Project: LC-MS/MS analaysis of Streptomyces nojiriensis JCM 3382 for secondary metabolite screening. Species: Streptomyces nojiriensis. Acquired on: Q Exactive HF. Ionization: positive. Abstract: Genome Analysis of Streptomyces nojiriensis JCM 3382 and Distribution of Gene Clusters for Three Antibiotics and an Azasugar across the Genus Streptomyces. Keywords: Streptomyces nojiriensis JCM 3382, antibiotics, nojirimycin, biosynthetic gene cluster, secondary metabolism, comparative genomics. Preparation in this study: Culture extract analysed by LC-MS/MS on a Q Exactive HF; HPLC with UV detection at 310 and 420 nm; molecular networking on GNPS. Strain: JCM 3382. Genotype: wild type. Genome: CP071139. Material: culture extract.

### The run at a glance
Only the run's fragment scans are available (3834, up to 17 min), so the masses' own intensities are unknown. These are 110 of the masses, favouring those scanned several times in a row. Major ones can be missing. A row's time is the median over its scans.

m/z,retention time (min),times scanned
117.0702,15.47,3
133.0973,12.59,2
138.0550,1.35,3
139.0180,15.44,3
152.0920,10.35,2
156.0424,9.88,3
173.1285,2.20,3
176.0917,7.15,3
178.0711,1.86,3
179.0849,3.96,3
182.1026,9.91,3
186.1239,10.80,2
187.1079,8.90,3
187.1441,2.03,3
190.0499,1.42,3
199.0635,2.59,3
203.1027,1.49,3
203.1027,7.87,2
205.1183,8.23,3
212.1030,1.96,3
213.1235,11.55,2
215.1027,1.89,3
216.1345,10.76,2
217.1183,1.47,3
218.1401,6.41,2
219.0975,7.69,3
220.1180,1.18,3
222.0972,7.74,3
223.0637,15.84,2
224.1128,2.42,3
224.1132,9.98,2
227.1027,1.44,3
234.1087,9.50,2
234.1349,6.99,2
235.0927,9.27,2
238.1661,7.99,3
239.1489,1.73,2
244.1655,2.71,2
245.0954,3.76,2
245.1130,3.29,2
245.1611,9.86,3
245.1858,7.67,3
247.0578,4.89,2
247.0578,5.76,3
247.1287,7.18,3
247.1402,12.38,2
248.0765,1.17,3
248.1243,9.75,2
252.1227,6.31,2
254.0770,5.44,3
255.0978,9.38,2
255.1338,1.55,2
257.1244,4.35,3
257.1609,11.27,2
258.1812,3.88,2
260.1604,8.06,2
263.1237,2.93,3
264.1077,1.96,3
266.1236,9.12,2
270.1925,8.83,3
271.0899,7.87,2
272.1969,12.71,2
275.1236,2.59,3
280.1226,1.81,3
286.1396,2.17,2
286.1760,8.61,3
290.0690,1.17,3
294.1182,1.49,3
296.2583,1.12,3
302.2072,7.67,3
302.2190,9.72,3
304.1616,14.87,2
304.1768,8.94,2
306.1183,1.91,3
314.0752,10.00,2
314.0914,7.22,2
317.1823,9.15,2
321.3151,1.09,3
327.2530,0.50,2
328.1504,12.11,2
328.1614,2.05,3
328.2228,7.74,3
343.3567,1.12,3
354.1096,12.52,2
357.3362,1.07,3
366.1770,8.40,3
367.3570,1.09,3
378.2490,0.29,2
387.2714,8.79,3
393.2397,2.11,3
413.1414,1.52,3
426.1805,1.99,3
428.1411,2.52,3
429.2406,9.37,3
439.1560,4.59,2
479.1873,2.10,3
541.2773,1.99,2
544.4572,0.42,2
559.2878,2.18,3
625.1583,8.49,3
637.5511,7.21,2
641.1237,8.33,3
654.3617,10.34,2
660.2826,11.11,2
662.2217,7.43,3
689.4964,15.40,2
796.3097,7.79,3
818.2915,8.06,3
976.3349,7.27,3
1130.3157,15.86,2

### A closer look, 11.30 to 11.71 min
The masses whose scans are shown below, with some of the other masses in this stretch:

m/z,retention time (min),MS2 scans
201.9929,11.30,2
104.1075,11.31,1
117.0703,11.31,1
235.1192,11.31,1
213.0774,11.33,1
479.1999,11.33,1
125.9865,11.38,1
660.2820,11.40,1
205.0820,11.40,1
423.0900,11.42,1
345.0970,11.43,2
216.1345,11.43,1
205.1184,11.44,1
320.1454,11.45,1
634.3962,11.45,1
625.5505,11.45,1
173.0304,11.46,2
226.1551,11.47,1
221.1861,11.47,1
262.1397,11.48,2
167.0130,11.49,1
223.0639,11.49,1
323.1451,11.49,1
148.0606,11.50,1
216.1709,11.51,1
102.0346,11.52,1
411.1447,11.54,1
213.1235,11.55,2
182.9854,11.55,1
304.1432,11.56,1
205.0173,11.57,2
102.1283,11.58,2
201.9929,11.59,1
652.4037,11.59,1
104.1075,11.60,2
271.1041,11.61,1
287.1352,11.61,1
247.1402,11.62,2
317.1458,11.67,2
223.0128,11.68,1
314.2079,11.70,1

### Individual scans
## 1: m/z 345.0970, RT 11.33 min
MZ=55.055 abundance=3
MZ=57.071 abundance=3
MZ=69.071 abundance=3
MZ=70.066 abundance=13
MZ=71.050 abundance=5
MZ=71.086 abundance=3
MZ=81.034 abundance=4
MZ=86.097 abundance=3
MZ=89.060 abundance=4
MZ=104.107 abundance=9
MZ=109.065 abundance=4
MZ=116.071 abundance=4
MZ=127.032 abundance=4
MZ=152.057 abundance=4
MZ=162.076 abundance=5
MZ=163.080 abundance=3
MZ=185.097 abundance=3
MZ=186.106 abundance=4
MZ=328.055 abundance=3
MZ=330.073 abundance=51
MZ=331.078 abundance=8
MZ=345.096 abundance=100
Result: By mass alone: 116.071 C5H10NO2+, 109.065 C7H9O+, 104.107 C5H14NO+, 89.060 C4H9O2+, 86.097 C5H12N+, 81.034 C5H5O+, 71.086 C5H11+, 71.050 C4H7O+. Commonly read as 104.107 (choline), though other structures fit. Formula: undetermined. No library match.

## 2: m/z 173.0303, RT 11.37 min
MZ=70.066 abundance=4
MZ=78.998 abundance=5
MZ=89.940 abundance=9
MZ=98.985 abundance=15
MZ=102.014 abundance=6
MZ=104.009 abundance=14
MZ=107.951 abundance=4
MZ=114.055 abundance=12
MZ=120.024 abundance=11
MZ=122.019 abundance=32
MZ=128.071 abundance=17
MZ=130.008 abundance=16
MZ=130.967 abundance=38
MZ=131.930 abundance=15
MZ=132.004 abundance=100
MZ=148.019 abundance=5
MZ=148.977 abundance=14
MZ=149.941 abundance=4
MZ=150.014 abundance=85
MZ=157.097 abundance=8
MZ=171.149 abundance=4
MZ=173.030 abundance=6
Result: Formula: undetermined. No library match.

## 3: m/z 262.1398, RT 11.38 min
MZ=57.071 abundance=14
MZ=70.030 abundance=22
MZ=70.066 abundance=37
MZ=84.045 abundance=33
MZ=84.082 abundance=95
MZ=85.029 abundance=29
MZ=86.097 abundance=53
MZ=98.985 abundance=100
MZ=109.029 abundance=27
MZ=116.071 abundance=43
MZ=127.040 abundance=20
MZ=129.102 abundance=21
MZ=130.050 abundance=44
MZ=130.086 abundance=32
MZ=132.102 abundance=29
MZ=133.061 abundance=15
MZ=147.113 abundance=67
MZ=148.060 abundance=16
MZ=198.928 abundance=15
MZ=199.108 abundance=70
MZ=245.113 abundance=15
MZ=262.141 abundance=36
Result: Likely formula C10H19N3O5 ([M+H]+, ion C10H20N3O5+). Confidence 0.99.
Fragment ions:
  57.071: C4H9+
  70.030: C3H4NO+
  70.066: C4H8N+
  84.045: C4H6NO+
  84.082: C5H10N+
  85.029: C4H5O2+
  86.097: C5H12N+
  109.029: C6H5O2+
  116.071: C5H10NO2+
  127.040: C6H7O3+
  129.102: C6H13N2O+
  130.050: C5H8NO3+
  130.086: C6H12NO2+
  132.102: C6H14NO2+
  133.061: C4H9N2O3+
  147.113: C6H15N2O2+
  148.060: C5H10NO4+
  199.108: C9H15N2O3+
  245.113: C10H17N2O5+
  262.141: precursor

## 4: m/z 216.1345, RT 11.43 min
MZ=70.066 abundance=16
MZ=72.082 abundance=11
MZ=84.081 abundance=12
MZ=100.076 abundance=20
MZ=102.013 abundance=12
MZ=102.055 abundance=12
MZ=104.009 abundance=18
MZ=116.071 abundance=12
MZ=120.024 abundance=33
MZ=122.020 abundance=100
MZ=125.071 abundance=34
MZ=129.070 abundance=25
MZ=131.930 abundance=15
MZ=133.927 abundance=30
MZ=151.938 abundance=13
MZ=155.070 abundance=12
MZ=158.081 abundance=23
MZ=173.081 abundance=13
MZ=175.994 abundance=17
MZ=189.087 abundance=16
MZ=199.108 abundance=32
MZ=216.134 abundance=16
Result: Tentative composition C9H18N3O3+. The call may need more than this one scan.

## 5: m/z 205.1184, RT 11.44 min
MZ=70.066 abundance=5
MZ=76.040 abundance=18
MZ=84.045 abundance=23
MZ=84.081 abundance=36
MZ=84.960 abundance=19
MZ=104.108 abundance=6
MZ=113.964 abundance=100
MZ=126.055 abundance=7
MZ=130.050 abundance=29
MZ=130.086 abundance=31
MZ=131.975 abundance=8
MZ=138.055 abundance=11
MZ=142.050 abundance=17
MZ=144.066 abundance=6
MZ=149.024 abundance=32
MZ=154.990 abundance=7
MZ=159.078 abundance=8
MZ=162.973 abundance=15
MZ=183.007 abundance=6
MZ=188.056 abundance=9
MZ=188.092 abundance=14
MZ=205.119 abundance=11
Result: Likely formula C8H16N2O4 ([M+H]+, ion C8H17N2O4+). Confidence 0.82.
Fragment ions:
  70.066: C4H8N+
  76.040: C2H6NO2+
  84.045: C4H6NO+
  84.081: C5H10N+
  104.108: C5H14NO+
  126.055: C6H8NO2+
  130.050: C5H8NO3+
  130.086: C6H12NO2+
  138.055: C7H8NO2+
  142.050: C6H8NO3+
  144.066: C6H10NO3+
  159.078: C6H11N2O3+
  188.092: C8H14NO4+
  205.119: precursor

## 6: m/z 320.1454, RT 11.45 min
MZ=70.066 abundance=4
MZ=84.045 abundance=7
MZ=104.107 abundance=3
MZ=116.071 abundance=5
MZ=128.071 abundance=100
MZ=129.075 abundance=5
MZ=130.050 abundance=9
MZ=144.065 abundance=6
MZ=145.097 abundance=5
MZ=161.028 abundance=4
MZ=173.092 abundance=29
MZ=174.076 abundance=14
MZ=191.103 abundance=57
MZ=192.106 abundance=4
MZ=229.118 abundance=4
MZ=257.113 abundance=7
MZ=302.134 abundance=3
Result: Tentatively gamma-glutamyl-meso-diaminopimelic acid, NC(CCCC(NC(=O)CCC(N)C(=O)O)C(=O)O)C(=O)O or a related isomer (C12H21N3O7, [M+H]+). Confidence 0.51.
Ranked candidates for C12H21N3O7 [M+H]+:
  gamma-glutamyl-meso-diaminopimelic acid, NC(CCCC(NC(=O)CCC(N)C(=O)O)C(=O)O)C(=O)O (26%)
  not listed (74%)
Fragment ions:
  70.066: C4H8N+
  84.045: C4H6NO+
  116.071: C5H10NO2+
  128.071: C6H10NO2+
  130.050: C5H8NO3+
  144.065: C6H10NO3+
  145.097: C6H13N2O2+
  173.092: C7H13N2O3+
  174.076: C7H12NO4+
  191.103: C7H15N2O4+
  257.113: C11H17N2O5+

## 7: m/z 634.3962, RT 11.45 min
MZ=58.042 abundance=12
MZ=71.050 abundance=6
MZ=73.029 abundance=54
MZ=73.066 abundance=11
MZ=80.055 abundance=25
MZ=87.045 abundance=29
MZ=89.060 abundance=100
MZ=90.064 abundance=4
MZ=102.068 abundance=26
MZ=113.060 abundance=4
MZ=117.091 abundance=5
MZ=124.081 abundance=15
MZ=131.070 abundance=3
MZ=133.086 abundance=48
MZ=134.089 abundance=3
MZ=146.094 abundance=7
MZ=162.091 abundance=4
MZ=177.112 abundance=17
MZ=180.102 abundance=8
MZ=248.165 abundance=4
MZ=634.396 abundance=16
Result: By mass alone: 133.086 C6H13O3+, 89.060 C4H9O2+, 87.045 C4H7O2+. Commonly read as 133.086 (polyethylene glycol unit), 89.060 (polyethylene glycol unit), though other structures fit. Formula: undetermined. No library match.

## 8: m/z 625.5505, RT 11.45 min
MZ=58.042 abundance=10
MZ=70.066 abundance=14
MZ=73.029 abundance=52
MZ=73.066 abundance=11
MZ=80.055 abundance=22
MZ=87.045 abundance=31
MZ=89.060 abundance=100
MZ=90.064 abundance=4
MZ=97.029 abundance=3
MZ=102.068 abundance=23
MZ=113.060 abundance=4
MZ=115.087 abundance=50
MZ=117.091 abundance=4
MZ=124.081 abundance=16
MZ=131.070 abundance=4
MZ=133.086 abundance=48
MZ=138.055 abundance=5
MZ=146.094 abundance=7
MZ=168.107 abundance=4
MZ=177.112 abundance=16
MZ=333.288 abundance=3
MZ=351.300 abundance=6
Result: By mass alone: 133.086 C6H13O3+, 115.087 C5H11N2O+, 89.060 C4H9O2+, 87.045 C4H7O2+. Commonly read as 133.086 (polyethylene glycol unit), 89.060 (polyethylene glycol unit), though other structures fit. Formula: undetermined. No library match.

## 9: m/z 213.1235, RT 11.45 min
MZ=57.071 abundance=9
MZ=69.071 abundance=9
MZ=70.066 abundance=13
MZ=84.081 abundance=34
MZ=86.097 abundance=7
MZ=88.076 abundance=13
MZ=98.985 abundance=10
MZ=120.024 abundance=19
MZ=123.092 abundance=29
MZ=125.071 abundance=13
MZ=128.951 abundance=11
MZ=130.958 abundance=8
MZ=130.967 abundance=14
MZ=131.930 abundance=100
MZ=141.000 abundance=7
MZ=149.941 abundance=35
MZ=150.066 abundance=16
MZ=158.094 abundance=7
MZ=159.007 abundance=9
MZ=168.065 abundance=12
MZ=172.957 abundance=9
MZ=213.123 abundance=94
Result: Tentative composition C10H17N2O3+. The call may need more than this one scan.

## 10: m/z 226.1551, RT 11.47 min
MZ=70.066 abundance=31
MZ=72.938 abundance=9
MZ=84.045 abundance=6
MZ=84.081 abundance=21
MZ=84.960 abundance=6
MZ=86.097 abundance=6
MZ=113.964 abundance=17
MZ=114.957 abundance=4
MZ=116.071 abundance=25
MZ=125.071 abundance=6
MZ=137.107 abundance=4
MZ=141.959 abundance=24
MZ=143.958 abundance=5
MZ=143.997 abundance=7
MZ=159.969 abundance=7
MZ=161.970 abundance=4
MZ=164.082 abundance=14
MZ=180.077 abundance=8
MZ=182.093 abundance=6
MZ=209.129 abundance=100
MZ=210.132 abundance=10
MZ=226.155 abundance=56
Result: Ion formula C11H20N3O2+; adduct and structure open. Confidence 0.90.
Fragment ions:
  70.066: C4H8N+
  84.045: C4H6NO+
  84.081: C5H10N+
  86.097: C5H12N+
  116.071: C5H10NO2+
  125.071: C6H9N2O+
  137.107: C8H13N2+
  164.082: C8H10N3O+
  182.093: C8H12N3O2+
  209.129: C11H17N2O2+
  226.155: precursor

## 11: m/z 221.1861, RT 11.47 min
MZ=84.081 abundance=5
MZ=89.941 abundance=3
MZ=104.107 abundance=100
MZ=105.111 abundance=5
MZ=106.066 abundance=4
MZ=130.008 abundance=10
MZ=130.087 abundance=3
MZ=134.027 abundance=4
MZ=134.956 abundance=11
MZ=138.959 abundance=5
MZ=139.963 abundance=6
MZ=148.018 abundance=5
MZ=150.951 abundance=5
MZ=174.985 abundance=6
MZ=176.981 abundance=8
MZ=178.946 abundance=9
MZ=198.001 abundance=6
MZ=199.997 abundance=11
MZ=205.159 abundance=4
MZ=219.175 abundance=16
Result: By mass alone: 104.107 C5H14NO+. Commonly read as 104.107 (choline), though other structures fit. Formula: undetermined. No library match.

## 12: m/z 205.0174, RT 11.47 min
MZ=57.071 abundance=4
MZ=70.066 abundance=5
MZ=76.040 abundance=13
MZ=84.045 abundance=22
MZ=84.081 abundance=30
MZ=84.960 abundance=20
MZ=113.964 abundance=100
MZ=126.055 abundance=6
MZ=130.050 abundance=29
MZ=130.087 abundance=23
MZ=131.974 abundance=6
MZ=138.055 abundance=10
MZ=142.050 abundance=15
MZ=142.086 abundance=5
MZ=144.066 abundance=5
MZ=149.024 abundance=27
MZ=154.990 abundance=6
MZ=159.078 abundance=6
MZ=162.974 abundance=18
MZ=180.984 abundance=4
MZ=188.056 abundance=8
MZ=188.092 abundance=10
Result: Formula: undetermined. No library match.

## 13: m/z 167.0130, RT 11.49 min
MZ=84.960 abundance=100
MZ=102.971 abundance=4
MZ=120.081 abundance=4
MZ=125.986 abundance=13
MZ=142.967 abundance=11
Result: Reads as inorganic or metal-containing ion. Confidence 0.80.

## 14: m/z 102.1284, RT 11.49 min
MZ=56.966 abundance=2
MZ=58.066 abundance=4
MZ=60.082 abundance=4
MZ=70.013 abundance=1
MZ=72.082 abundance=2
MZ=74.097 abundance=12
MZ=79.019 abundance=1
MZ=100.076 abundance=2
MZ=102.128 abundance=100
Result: Losses from the precursor: C2H4 to 74.097, C3H6 to 60.082. Formula: undetermined. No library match.

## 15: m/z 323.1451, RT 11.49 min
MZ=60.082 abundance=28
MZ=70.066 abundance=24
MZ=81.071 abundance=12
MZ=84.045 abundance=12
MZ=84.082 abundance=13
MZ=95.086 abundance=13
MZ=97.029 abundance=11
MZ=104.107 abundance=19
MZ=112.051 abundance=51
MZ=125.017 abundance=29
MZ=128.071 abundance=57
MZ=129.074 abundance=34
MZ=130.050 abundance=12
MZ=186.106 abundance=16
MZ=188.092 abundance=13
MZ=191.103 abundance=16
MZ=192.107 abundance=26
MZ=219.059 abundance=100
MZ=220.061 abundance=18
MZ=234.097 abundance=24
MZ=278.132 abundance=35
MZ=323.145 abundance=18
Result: Tentative composition C12H23N2O8+. This scan alone may not settle the call.

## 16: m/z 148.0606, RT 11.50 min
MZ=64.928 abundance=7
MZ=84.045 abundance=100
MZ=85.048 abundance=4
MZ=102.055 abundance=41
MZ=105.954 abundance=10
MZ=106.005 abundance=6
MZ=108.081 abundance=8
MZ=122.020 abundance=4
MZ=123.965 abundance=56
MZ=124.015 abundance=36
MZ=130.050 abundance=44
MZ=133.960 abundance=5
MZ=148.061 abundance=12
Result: C5H9NO4, seen as [M+H]+; assigned to glutamic acid, NC(CCC(=O)O)C(=O)O. Confidence 0.92.
Ranked candidates for C5H9NO4 [M+H]+:
  glutamic acid, NC(CCC(=O)O)C(=O)O (92%)
  not listed (8%)
Fragment ions:
  84.045: C4H6NO+
  102.055: C4H8NO2+
  130.050: C5H8NO3+
  148.061: precursor

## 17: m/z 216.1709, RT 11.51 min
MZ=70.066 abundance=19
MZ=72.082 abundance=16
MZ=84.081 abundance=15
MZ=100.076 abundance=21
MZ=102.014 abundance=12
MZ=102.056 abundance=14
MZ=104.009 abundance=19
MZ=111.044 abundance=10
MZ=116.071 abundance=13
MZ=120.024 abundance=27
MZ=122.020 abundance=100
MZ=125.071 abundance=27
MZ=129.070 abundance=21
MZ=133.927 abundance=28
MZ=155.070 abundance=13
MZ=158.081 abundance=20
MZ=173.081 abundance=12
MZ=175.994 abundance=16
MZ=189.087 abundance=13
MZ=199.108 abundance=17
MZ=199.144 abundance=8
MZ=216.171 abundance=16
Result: Tentative composition C10H22N3O2+. The call may need more than this one scan. Much of the strong signal is not assigned to this ion.

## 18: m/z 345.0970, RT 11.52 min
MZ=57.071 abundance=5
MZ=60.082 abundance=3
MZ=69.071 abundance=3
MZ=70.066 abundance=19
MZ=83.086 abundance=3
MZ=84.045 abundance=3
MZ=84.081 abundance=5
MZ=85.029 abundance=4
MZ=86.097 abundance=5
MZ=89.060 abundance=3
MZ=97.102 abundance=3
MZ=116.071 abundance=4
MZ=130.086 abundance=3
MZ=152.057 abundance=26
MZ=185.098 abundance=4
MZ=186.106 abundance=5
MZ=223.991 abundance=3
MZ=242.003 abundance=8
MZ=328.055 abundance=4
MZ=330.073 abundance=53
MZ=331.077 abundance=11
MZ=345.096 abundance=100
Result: By mass alone: 130.086 C6H12NO2+, 116.071 C5H10NO2+, 97.102 C7H13+, 89.060 C4H9O2+, 86.097 C5H12N+, 85.029 C4H5O2+, 84.081 C5H10N+, 84.045 C4H6NO+. Formula: undetermined. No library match.

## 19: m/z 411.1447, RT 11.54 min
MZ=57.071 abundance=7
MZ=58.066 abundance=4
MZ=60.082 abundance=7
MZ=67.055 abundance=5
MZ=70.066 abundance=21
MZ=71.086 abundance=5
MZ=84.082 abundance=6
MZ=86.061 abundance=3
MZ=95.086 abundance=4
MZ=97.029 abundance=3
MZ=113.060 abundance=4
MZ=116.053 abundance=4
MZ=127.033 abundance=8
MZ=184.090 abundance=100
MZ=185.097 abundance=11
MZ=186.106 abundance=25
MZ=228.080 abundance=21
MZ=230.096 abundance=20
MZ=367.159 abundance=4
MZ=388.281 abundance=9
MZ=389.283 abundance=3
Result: Formula: undetermined. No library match.

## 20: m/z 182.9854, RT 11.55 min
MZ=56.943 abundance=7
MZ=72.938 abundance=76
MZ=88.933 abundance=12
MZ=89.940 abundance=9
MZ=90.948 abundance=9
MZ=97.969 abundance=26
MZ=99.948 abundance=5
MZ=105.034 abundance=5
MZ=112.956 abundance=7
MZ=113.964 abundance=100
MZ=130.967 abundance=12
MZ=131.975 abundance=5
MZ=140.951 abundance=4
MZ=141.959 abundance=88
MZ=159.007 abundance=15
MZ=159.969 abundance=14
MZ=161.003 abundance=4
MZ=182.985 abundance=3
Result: Reads as inorganic or metal-containing ion. Confidence 0.80.

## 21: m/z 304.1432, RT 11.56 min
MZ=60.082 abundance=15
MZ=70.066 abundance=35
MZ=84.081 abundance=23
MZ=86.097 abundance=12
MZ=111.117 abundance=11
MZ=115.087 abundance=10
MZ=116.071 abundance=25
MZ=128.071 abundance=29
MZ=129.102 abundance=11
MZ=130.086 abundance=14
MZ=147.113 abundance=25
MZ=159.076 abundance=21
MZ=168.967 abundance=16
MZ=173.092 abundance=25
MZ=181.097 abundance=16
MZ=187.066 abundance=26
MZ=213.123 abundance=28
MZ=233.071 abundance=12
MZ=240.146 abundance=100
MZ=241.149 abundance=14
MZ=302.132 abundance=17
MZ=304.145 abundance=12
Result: By mass alone: 173.092 C7H13N2O3+, 159.076 C6H11N2O3+, 147.113 C6H15N2O2+, 130.086 C6H12NO2+, 129.102 C6H13N2O+, 128.071 C6H10NO2+, 116.071 C5H10NO2+, 115.087 C5H11N2O+, 111.117 C8H15+, 86.097 C5H12N+, 84.081 C5H10N+. Commonly read as 84.081 (lysine or pipecolate immonium), though other structures fit. Formula: undetermined. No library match.

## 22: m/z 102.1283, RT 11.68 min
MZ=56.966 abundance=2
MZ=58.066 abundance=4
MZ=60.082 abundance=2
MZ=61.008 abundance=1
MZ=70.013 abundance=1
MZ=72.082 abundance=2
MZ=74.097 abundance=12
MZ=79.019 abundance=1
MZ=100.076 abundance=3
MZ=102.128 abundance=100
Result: Losses from the precursor: C2H4 to 74.097, C3H6 to 60.082. Formula: undetermined. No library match.

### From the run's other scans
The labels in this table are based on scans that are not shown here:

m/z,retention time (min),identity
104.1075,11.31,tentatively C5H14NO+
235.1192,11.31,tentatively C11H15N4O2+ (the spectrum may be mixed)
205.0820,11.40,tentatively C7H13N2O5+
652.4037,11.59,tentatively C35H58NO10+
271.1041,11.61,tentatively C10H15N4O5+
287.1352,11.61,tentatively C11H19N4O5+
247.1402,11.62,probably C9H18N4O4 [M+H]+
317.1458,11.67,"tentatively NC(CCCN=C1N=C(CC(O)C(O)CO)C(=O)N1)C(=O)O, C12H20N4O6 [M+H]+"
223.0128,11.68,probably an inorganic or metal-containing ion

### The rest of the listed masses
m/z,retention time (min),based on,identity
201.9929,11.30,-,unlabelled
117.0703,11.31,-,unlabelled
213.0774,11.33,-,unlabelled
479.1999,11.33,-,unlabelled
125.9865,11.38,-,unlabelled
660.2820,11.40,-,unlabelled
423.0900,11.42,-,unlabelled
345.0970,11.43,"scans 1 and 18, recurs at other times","unlabelled (perhaps background, or a peak's tail)"
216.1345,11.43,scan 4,tentatively C9H18N3O3+
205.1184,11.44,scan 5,probably C8H16N2O4 [M+H]+
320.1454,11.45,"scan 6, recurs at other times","tentatively gamma-glutamyl-meso-diaminopimelic acid or an isomer, C12H21N3O7 [M+H]+ (perhaps background, or a peak's tail)"
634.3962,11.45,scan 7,unlabelled
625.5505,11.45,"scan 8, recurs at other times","unlabelled (perhaps background, or a peak's tail)"
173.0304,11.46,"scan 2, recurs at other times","unlabelled (perhaps background, or a peak's tail)"
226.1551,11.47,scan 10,C11H20N3O2+
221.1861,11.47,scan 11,unlabelled
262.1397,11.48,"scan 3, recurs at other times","probably C10H19N3O5 [M+H]+ (perhaps background, or a peak's tail)"
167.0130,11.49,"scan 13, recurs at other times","probably an inorganic or metal-containing ion (perhaps background, or a peak's tail)"
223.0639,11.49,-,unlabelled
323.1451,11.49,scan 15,tentatively C12H23N2O8+
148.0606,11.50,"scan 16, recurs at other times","glutamic acid, C5H9NO4 [M+H]+ (perhaps background, or a peak's tail)"
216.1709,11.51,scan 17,tentatively C10H22N3O2+ (the spectrum may be mixed)
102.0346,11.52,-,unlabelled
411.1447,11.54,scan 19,unlabelled
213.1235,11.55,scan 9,tentatively C10H17N2O3+
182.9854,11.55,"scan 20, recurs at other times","probably an inorganic or metal-containing ion (perhaps background, or a peak's tail)"
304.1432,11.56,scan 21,unlabelled
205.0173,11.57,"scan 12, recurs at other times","unlabelled (perhaps background, or a peak's tail)"
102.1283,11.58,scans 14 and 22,unlabelled
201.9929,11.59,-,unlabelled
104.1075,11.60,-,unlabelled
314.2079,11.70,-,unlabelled